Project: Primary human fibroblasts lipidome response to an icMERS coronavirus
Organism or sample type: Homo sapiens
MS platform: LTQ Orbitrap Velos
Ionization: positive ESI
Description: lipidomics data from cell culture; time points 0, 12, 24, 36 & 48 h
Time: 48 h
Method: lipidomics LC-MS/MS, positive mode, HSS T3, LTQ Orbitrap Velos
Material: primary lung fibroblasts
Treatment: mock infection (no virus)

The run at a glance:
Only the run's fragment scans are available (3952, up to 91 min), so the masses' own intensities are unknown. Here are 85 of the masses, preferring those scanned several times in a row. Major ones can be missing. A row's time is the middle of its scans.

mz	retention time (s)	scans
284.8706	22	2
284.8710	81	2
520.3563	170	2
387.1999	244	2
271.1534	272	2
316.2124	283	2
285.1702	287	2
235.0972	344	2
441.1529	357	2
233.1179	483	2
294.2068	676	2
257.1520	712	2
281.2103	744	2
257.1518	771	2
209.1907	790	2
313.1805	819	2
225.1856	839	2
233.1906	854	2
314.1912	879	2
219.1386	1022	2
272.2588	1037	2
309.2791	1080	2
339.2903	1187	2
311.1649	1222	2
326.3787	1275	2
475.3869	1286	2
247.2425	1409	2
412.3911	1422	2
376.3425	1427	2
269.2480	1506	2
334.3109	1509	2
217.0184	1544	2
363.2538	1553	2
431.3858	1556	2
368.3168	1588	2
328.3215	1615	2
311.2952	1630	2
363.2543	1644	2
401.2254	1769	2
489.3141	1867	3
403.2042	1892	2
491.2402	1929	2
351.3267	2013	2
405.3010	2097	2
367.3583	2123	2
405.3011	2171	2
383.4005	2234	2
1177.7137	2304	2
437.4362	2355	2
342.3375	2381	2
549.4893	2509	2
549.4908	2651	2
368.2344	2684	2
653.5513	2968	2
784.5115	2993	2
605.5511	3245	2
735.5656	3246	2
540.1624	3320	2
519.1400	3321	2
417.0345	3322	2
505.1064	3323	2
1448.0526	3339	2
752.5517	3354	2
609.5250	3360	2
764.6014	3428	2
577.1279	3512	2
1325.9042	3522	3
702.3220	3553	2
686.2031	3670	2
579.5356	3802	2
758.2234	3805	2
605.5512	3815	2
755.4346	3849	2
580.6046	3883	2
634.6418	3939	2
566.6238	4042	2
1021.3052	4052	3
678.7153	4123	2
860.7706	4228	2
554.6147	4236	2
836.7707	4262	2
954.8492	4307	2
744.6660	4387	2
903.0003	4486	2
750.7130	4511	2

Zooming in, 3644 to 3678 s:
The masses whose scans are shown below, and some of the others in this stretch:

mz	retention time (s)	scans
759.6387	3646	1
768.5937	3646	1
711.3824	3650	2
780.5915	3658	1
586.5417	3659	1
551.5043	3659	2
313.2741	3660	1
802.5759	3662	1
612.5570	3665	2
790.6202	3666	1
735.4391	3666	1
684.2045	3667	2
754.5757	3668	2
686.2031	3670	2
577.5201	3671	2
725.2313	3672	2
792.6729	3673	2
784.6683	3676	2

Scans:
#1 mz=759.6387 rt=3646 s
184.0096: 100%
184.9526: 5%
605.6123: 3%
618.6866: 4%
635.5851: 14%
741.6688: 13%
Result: Tentative composition C43H88N2O6P+. A better scan would help confirm this.

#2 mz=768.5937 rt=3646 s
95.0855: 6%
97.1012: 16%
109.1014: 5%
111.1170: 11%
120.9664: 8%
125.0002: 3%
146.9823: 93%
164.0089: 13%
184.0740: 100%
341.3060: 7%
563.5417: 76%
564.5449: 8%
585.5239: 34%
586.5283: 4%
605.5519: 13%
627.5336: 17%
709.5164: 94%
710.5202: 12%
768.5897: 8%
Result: Small ions: 111.1170 C8H15+, 97.1012 C7H13+, 95.0855 C7H11+.

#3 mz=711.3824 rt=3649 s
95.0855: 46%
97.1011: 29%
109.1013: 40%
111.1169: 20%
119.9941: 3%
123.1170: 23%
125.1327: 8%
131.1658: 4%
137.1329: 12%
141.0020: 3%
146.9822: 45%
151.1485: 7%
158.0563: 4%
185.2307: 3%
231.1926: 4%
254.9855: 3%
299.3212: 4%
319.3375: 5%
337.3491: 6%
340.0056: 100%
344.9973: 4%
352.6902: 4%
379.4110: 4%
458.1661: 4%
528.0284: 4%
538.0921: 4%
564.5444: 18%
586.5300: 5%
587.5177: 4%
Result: Small ions: 123.1170 C9H15+, 111.1169 C8H15+, 109.1013 C8H13+, 97.1011 C7H13+, 95.0855 C7H11+.

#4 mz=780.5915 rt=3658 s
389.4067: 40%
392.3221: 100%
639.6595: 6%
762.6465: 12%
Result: The ion is C45H83NO7P+. Likely class: Glycerophospholipids. A better scan would help confirm this.

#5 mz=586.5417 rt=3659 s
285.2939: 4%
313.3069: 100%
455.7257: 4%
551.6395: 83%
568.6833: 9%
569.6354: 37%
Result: Tentative composition C35H72NO5+. A better scan would help confirm this. Much of the strong signal is not assigned to this ion.

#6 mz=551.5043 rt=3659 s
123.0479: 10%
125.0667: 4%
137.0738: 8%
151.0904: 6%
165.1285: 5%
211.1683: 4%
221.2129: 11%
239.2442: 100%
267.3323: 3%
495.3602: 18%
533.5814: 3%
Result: Tentative composition C35H67O4+. A better scan would help confirm this. Much of the strong signal is not assigned to this ion.

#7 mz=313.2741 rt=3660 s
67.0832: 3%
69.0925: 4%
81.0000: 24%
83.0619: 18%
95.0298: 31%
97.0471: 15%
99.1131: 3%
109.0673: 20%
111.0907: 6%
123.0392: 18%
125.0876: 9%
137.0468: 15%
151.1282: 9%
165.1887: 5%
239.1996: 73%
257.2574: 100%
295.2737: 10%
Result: Tentative composition C19H37O3+. A better scan would help confirm this. Much of the strong signal is not assigned to this ion.

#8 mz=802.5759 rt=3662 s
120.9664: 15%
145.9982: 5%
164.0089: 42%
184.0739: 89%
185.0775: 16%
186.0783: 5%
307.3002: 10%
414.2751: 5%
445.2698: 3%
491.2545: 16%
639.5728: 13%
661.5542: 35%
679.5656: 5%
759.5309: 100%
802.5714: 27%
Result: Neutral losses: C2H8NO4P to 661.5542. Tentative composition C45H82NNaO7P+. Likely class: Glycerophospholipids.

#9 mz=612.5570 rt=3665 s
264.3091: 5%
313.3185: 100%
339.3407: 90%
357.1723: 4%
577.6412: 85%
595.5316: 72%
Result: Neutral losses: NH3 to 595.5316. The ion is C37H74NO5+. A better scan would help confirm this. Much of the strong signal is not assigned to this ion.

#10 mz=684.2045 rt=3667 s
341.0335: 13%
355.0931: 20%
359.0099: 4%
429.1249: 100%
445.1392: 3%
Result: Reads as siloxane background ion. A better scan would help confirm this.

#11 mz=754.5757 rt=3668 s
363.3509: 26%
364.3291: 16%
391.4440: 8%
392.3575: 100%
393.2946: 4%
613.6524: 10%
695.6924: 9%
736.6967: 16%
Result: The ion is C43H81NO7P+. Likely class: Glycerophospholipids. A better scan would help confirm this.

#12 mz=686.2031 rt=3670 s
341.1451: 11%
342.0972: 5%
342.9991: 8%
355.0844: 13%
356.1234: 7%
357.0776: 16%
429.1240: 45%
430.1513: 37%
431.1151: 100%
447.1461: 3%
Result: Reads as siloxane background ion. A better scan would help confirm this.

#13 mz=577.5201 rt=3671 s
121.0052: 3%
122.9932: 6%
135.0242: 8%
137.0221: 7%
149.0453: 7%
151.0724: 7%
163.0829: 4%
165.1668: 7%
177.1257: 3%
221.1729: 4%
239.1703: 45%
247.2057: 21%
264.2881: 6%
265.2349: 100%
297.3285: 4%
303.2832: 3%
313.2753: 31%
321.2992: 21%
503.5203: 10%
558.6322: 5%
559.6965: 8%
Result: Neutral losses: C2H2O3 to 503.5203. Tentative composition C37H69O4+.

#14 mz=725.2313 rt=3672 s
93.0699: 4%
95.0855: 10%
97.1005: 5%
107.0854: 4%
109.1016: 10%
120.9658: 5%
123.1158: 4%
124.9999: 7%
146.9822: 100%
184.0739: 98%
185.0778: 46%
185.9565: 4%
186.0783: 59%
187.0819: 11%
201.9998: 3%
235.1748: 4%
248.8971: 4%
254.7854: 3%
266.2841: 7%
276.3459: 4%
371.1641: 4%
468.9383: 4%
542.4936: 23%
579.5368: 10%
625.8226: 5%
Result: Small ions: 109.1016 C8H13+, 95.0855 C7H11+.

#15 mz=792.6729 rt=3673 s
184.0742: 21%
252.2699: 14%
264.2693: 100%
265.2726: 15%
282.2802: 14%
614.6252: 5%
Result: A weak lead: HexCer 42:2;O2, C48H91NO8, [M+H-H2O]+.

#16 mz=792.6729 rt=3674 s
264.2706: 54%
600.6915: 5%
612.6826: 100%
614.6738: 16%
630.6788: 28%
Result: The ion is C48H90NO7+. A better scan would help confirm this.

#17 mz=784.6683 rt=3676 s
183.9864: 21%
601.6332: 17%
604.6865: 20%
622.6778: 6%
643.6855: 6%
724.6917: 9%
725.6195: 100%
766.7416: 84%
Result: The ion is C46H90NO8+. A better scan would help confirm this.

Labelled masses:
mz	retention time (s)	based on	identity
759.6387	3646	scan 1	tentatively C43H88N2O6P+
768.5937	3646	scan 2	unknown
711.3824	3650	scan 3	unknown
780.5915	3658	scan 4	probably C45H83NO7P+
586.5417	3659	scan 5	tentatively C35H72NO5+ (the spectrum may be mixed)
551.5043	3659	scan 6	tentatively C35H67O4+ (the spectrum may be mixed)
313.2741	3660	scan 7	tentatively C19H37O3+ (the spectrum may be mixed)
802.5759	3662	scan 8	tentatively C45H82NNaO7P+
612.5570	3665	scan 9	probably C37H74NO5+ (the spectrum may be mixed)
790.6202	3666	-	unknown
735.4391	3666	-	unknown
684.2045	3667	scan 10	probably a siloxane background ion
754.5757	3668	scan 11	probably C43H81NO7P+
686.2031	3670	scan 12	probably a siloxane background ion
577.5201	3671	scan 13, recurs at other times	tentatively C37H69O4+ (perhaps background, or a peak's tail)
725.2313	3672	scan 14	unknown
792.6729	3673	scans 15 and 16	tentatively HexCer 42:2;O2, C48H91NO8 [M+H-H2O]+
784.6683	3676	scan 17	probably C46H90NO8+